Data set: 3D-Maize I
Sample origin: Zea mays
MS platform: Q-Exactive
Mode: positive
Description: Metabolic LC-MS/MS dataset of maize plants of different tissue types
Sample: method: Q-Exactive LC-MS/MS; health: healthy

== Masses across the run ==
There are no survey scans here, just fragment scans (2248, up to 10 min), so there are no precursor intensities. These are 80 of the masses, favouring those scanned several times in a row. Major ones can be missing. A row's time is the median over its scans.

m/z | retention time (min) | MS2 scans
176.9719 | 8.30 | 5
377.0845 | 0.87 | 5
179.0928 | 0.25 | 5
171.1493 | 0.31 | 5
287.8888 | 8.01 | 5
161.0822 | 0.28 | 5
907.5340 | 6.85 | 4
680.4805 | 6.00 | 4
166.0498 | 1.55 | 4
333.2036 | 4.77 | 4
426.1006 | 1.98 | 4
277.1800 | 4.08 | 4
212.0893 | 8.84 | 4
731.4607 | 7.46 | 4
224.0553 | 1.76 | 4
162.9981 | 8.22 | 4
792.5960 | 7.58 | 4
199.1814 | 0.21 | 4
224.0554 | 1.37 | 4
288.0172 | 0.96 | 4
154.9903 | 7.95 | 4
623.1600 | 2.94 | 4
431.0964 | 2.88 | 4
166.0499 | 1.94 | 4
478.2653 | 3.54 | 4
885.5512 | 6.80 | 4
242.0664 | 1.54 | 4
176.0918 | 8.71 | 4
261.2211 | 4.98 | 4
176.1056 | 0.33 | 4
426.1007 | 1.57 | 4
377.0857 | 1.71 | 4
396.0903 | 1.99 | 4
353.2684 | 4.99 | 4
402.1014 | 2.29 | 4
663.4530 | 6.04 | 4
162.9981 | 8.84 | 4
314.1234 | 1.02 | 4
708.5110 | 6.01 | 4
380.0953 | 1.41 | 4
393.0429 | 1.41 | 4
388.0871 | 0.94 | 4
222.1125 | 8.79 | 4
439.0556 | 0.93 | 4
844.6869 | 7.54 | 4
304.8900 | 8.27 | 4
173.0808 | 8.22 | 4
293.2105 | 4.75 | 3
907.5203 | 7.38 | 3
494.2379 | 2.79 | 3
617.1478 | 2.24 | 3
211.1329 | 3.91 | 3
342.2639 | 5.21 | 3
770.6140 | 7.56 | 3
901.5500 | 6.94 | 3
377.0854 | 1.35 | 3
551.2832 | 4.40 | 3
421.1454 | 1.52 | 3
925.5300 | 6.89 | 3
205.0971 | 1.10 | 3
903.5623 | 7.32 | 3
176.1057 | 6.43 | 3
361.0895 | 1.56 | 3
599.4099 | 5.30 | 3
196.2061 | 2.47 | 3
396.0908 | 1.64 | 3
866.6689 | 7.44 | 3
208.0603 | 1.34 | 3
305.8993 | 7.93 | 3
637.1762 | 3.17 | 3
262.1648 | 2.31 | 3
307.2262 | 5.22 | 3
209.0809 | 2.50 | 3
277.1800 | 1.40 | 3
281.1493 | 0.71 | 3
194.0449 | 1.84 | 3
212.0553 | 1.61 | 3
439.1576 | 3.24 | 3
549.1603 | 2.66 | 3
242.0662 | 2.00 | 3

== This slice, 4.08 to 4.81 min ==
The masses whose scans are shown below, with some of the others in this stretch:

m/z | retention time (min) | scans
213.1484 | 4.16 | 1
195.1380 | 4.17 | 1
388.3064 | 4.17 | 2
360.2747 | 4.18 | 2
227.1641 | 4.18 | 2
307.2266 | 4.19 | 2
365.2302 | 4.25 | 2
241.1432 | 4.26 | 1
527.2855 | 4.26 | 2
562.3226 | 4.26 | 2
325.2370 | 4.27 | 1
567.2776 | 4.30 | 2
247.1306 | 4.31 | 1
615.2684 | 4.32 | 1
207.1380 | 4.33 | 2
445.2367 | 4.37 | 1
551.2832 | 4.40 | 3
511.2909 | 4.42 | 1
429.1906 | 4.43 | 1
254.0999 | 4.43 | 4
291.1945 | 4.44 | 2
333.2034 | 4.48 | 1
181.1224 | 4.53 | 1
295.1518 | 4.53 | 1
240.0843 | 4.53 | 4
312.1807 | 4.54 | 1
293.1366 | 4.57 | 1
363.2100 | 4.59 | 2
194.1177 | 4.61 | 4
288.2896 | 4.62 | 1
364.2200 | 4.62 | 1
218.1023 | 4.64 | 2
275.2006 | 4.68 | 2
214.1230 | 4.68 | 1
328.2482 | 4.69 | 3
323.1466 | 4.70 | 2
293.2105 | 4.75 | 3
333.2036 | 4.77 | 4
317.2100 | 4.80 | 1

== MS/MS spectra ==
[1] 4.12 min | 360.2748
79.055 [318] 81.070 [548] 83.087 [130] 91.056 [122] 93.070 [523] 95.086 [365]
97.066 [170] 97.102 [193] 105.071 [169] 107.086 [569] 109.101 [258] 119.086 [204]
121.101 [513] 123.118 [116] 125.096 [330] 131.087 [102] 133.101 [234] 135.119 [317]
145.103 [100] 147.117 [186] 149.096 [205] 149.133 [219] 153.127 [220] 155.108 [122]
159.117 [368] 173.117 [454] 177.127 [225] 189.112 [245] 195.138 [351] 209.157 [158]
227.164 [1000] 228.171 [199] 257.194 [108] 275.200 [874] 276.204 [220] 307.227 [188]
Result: Ion C19H38NO5+, likely [M+NH4]+ of C19H34O5; structure open. Estimated probability 0.92.
Peak assignments:
  307.227 C19H31O3+
  275.200 C18H27O2+
  227.164 C13H23O3+
  195.138 C12H19O2+
  189.112 C9H17O4+
  177.127 C12H17O+
  173.117 C9H17O3+
  159.117 C12H15+
  153.127 C10H17O+
  149.133 C11H17+
  149.096 C10H13O+
  147.117 C11H15+
  133.101 C10H13+
  125.096 C8H13O+
  121.101 C9H13+
  119.086 C9H11+
  109.101 C8H13+
  107.086 C8H11+
  97.102 C7H13+
  95.086 C7H11+
  93.070 C7H9+
  81.070 C6H9+
  79.055 C6H7+

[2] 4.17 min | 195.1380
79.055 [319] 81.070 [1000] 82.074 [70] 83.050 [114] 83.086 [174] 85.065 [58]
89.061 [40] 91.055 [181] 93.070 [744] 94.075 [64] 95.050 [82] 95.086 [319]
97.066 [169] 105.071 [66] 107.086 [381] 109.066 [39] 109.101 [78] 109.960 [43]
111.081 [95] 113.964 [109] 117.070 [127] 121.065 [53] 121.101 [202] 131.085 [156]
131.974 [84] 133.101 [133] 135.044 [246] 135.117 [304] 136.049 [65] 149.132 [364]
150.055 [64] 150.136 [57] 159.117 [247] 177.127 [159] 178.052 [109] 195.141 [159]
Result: The ion is C12H19O2+. Estimated probability 1.00.
Peak assignments:
  195.141 C12H19O2+ precursor
  177.127 C12H17O+
  159.117 C12H15+
  149.132 C11H17+
  135.117 C10H15+
  133.101 C10H13+
  131.085 C10H11+
  121.101 C9H13+
  121.065 C8H9O+
  117.070 C9H9+
  111.081 C7H11O+
  109.101 C8H13+
  107.086 C8H11+
  95.086 C7H11+
  95.050 C6H7O+
  93.070 C7H9+
  91.055 C7H7+
  85.065 C5H9O+
  83.086 C6H11+
  83.050 C5H7O+
  81.070 C6H9+
  79.055 C6H7+

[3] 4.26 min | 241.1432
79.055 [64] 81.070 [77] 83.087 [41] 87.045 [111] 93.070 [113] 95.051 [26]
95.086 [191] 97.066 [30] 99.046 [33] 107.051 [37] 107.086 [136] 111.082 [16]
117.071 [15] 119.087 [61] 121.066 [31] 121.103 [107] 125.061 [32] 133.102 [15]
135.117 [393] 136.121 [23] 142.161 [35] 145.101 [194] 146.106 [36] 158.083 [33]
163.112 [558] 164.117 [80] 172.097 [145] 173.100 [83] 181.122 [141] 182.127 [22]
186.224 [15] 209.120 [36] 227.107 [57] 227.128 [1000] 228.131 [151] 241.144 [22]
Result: Ion C13H21O4+, likely [M+H]+ of C13H20O4; structure open. Estimated probability 0.98.
Peak assignments:
  241.144 C13H21O4+ precursor
  227.128 C12H19O4+
  181.122 C11H17O2+
  163.112 C11H15O+
  145.101 C11H13+
  135.117 C10H15+
  107.086 C8H11+
  95.086 C7H11+
  93.070 C7H9+
  87.045 C4H7O2+
  81.070 C6H9+
  79.055 C6H7+

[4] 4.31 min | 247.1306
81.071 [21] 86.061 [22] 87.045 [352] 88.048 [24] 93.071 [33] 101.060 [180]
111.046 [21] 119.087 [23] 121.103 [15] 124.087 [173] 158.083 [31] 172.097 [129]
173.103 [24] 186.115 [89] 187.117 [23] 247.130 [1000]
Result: The ion is C13H20NaO3+. Another ion of the same compound would help confirm this. Estimated probability 0.94.
Peak assignments:
  247.130 C13H20NaO3+ precursor
  101.060 C5H9O2+
  93.071 C7H9+
  87.045 C4H7O2+
  81.071 C6H9+

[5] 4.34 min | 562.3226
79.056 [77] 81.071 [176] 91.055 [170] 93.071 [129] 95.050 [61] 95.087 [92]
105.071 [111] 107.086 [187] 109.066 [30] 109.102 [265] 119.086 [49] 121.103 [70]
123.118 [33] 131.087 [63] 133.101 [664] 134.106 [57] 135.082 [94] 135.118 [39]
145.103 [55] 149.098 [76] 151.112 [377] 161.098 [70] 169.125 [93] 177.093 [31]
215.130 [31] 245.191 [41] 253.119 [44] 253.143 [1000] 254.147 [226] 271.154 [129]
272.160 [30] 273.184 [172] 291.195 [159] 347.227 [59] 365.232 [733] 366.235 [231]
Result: Ion C27H48NO11+, likely [M+NH4]+ of C27H44O11; structure open. Estimated probability 0.93.
Peak assignments:
  271.154 C14H23O5+
  253.143 C14H21O4+
  245.191 C17H25O+
  151.112 C10H15O+
  133.101 C10H13+
  119.086 C9H11+
  109.102 C8H13+
  107.086 C8H11+
  105.071 C8H9+
  91.055 C7H7+
  81.071 C6H9+

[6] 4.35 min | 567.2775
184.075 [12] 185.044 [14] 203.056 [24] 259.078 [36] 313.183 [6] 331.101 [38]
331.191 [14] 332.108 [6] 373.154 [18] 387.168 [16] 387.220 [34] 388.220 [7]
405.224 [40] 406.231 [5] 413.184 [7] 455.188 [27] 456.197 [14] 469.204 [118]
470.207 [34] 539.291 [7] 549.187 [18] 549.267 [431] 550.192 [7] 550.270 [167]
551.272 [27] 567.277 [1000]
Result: Comes out with scan 5, and the two masses fit one molecule, C27H44O11, as [M+NH4]+ there and [M+Na]+ here. So this ion is probably C27H44NaO11+.
Peak assignments:
  567.277 C27H44NaO11+ precursor
  549.267 C27H42NaO10+
  469.204 C21H34NaO10+
  331.101 C12H20NaO9+
  203.056 C8H11O6+

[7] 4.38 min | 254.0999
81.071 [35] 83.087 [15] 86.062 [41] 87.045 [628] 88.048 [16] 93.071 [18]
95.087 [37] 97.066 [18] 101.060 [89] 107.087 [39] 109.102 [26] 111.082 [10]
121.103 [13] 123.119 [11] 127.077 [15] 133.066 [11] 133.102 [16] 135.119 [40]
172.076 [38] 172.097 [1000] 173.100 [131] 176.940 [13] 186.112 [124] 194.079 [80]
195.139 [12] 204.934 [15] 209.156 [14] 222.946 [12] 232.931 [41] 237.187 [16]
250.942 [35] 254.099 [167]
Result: Ion C10H17NNaO5+, likely [M+Na]+ of C10H17NO5; structure open. Another ion of the same compound would help confirm this. Estimated probability 0.91.
Peak assignments:
  254.099 C10H17NNaO5+ precursor
  194.079 C8H13NNaO3+
  186.112 C9H16NO3+
  172.097 C8H14NO3+
  101.060 C5H9O2+
  87.045 C4H7O2+

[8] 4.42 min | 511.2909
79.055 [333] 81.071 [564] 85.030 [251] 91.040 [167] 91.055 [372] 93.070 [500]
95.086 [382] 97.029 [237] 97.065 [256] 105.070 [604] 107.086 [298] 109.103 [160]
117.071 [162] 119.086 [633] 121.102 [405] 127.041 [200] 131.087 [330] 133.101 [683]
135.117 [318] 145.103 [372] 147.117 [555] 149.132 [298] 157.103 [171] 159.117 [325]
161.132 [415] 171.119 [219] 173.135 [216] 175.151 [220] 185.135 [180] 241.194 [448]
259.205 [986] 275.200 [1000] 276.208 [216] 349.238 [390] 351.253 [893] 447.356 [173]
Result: The ion is C27H43O9+. Estimated probability 0.93.
Peak assignments:
  351.253 C21H35O4+
  349.238 C21H33O4+
  275.200 C18H27O2+
  161.132 C12H17+
  159.117 C12H15+
  149.132 C11H17+
  147.117 C11H15+
  135.117 C10H15+
  133.101 C10H13+
  121.102 C9H13+
  119.086 C9H11+
  107.086 C8H11+
  105.070 C8H9+
  97.065 C6H9O+
  97.029 C5H5O2+
  95.086 C7H11+
  93.070 C7H9+
  91.055 C7H7+
  81.071 C6H9+
  79.055 C6H7+

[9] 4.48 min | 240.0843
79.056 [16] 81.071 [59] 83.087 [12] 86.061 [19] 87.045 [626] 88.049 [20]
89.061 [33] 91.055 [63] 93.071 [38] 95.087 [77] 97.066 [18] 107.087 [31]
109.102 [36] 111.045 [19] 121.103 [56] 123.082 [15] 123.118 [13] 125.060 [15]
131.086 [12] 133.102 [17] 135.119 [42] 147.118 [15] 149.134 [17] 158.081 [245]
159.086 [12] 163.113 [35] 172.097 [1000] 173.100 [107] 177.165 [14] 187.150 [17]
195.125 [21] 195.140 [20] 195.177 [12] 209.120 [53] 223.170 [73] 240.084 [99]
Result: Ion C9H15NNaO5+, likely [M+Na]+ of C9H15NO5; structure open. Estimated probability 0.92. Class: Carboxylic acids and derivatives. Another ion of the same compound would help confirm this.
Peak assignments:
  240.084 C9H15NNaO5+ precursor
  172.097 C8H14NO3+
  158.081 C7H12NO3+
  91.055 C7H7+
  87.045 C4H7O2+

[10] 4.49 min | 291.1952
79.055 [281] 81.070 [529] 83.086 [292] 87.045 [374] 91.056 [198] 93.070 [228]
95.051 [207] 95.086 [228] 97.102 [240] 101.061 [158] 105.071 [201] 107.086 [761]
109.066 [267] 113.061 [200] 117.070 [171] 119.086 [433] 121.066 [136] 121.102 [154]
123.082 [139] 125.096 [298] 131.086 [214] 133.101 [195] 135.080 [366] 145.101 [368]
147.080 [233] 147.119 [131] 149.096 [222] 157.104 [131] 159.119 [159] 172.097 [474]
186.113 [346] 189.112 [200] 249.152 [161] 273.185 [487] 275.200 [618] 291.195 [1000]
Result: The ion is C18H27O3+. Estimated probability 1.00.
Peak assignments:
  291.195 C18H27O3+ precursor
  273.185 C18H25O2+
  149.096 C10H13O+
  147.080 C10H11O+
  145.101 C11H13+
  135.080 C9H11O+
  133.101 C10H13+
  131.086 C10H11+
  125.096 C8H13O+
  121.102 C9H13+
  119.086 C9H11+
  117.070 C9H9+
  107.086 C8H11+
  97.102 C7H13+
  95.086 C7H11+
  93.070 C7H9+
  87.045 C4H7O2+
  83.086 C6H11+
  81.070 C6H9+
  79.055 C6H7+

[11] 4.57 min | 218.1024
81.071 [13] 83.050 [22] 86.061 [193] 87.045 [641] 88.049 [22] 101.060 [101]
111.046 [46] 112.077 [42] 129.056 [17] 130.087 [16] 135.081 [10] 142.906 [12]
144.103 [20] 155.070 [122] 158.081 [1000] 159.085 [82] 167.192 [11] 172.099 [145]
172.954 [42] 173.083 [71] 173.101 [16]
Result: Ion C9H16NO5+, likely [M+H]+ of C9H15NO5; structure open. Estimated probability 0.98.
Possible structures for C9H15NO5 [M+H]+ (probability):
  2-[2-acetyloxyethyl(formyl)amino]ethyl acetate, CC(=O)OCCN(C=O)CCOC(C)=O: 0.11
  not listed: 0.89
Peak assignments:
  158.081 C7H12NO3+
  155.070 C8H11O3+
  101.060 C5H9O2+
  87.045 C4H7O2+
  86.061 C4H8NO+

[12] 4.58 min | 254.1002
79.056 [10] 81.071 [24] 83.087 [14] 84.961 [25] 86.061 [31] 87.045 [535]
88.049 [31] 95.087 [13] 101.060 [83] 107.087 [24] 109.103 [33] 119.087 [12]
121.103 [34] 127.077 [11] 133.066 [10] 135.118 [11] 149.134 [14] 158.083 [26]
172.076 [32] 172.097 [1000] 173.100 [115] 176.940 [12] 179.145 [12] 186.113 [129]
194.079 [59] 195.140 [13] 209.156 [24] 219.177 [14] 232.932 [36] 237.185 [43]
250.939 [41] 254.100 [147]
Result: Ion C10H17NNaO5+, likely [M+Na]+ of C10H17NO5; structure open. Another ion of the same compound would help confirm this. Estimated probability 0.91.
Peak assignments:
  254.100 C10H17NNaO5+ precursor
  194.079 C8H13NNaO3+
  186.113 C9H16NO3+
  172.097 C8H14NO3+
  101.060 C5H9O2+
  87.045 C4H7O2+

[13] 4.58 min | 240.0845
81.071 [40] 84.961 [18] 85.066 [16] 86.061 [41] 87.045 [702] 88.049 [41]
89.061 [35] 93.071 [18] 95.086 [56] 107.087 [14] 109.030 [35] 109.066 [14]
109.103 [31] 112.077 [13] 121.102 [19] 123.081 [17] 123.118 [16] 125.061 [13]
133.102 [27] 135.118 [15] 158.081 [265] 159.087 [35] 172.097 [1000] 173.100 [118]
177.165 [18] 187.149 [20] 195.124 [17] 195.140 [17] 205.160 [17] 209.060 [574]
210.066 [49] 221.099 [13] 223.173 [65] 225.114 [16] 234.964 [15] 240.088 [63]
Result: Ion C9H15NNaO5+, likely [M+Na]+ of C9H15NO5; structure open. Another ion of the same compound would help confirm this. Estimated probability 0.92.
Peak assignments:
  172.097 C8H14NO3+
  158.081 C7H12NO3+
  95.086 C7H11+
  87.045 C4H7O2+

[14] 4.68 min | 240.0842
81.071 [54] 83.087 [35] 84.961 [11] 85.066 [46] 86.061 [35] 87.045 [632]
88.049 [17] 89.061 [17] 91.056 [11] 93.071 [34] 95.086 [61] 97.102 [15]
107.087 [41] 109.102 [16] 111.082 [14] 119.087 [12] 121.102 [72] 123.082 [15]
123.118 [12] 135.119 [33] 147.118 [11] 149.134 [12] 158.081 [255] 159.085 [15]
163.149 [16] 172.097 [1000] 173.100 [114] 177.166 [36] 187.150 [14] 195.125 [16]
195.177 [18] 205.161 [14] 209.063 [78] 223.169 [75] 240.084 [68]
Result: Ion C9H15NNaO5+, likely [M+Na]+ of C9H15NO5; structure open. Another ion of the same compound would help confirm this. Estimated probability 0.92.
Peak assignments:
  240.084 C9H15NNaO5+ precursor
  172.097 C8H14NO3+
  158.081 C7H12NO3+
  95.086 C7H11+
  87.045 C4H7O2+

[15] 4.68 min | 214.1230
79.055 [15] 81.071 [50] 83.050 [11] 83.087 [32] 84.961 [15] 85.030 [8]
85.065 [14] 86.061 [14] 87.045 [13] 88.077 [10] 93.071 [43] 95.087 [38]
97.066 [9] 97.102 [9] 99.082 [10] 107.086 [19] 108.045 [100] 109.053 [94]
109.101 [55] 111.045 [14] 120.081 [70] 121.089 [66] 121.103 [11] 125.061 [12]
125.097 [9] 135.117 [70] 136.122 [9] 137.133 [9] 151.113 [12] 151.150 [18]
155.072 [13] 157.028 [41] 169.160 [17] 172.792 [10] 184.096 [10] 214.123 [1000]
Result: Ion C14H16NO+, likely [M+H]+ of C14H15NO; structure open. Estimated probability 0.95. Class: Benzene and substituted derivatives.
Peak assignments:
  214.123 C14H16NO+ precursor
  155.072 C11H9N+•
  125.097 C8H13O+
  121.089 C8H11N+•
  120.081 C8H10N+
  109.101 C8H13+
  109.053 C6H7NO+•
  108.045 C6H6NO+
  107.086 C8H11+
  88.077 C4H10NO+
  85.065 C5H9O+
  83.050 C5H7O+
  79.055 C6H7+

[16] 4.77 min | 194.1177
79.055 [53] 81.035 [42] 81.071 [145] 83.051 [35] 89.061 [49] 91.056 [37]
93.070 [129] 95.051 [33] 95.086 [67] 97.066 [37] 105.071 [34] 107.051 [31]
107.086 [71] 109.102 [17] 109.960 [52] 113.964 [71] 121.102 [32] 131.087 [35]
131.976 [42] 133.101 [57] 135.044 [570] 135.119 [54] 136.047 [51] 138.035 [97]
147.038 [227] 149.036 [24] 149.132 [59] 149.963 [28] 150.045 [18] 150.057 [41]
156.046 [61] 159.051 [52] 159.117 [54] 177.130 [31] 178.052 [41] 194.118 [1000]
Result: The ion is C11H16NO2+. Estimated probability 0.96.
Peak assignments:
  194.118 C11H16NO2+ precursor
  135.044 C8H7O2+
  133.101 C10H13+
  107.086 C8H11+
  95.086 C7H11+
  93.070 C7H9+
  79.055 C6H7+

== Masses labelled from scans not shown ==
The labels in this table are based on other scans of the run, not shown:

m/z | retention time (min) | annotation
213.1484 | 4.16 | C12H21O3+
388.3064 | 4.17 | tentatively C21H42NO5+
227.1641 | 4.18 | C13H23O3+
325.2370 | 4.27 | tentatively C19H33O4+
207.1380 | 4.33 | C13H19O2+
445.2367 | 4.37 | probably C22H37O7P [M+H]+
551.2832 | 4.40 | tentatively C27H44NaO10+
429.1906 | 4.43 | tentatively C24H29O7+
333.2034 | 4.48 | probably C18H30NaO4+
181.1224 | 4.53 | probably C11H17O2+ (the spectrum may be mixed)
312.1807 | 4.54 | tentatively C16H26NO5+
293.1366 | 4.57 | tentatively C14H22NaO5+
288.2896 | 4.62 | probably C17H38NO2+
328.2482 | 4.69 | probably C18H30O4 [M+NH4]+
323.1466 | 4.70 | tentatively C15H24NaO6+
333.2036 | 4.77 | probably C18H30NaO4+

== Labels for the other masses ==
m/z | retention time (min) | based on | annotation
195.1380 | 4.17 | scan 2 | C12H19O2+
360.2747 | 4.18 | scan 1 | probably C19H34O5 [M+NH4]+
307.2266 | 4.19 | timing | probably [M+H-2H2O]+ of the molecule that gives 360.2747 (C19H34O5)
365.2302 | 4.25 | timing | probably [M+Na]+ of the molecule that gives 360.2747 (C19H34O5)
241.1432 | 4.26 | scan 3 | probably C13H20O4 [M+H]+
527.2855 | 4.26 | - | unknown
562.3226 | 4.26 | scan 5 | probably C27H44O11 [M+NH4]+
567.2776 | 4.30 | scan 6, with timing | probably [M+Na]+ of the molecule that gives 562.3226 (C27H44O11)
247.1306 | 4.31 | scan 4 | probably C13H20NaO3+
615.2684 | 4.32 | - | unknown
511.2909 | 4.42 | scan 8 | C27H43O9+
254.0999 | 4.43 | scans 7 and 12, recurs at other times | probably C10H17NO5 [M+Na]+ (perhaps background, or a peak's tail)
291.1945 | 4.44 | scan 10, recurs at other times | C18H27O3+ (perhaps background, or a peak's tail)
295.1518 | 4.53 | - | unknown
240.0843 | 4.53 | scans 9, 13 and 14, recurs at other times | probably C9H15NO5 [M+Na]+ (perhaps background, or a peak's tail)
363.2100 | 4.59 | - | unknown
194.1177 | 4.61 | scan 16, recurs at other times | C11H16NO2+ (perhaps background, or a peak's tail)
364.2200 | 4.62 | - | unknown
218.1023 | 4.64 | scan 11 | probably C9H15NO5 [M+H]+
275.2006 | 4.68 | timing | probably [M+H-2H2O]+ of the molecule that gives 328.2482 (C18H30O4)
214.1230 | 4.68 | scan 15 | probably C14H15NO [M+H]+
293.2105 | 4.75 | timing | probably [M+H-H2O]+ of the molecule that gives 328.2482 (C18H30O4)
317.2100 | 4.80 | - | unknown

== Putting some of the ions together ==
- At 4.18 min, 3 masses probably come from one molecule, C19H34O5: 360.2747 [M+NH4]+, 365.2302 [M+Na]+ and 307.2266 [M+H-2H2O]+.
- At 4.26 min, 2 masses probably come from one molecule, C27H44O11: 562.3226 [M+NH4]+ and 567.2776 [M+Na]+.
- At 4.69 min, 3 masses probably come from one molecule, C18H30O4: 328.2482 [M+NH4]+, 293.2105 [M+H-H2O]+ and 275.2006 [M+H-2H2O]+.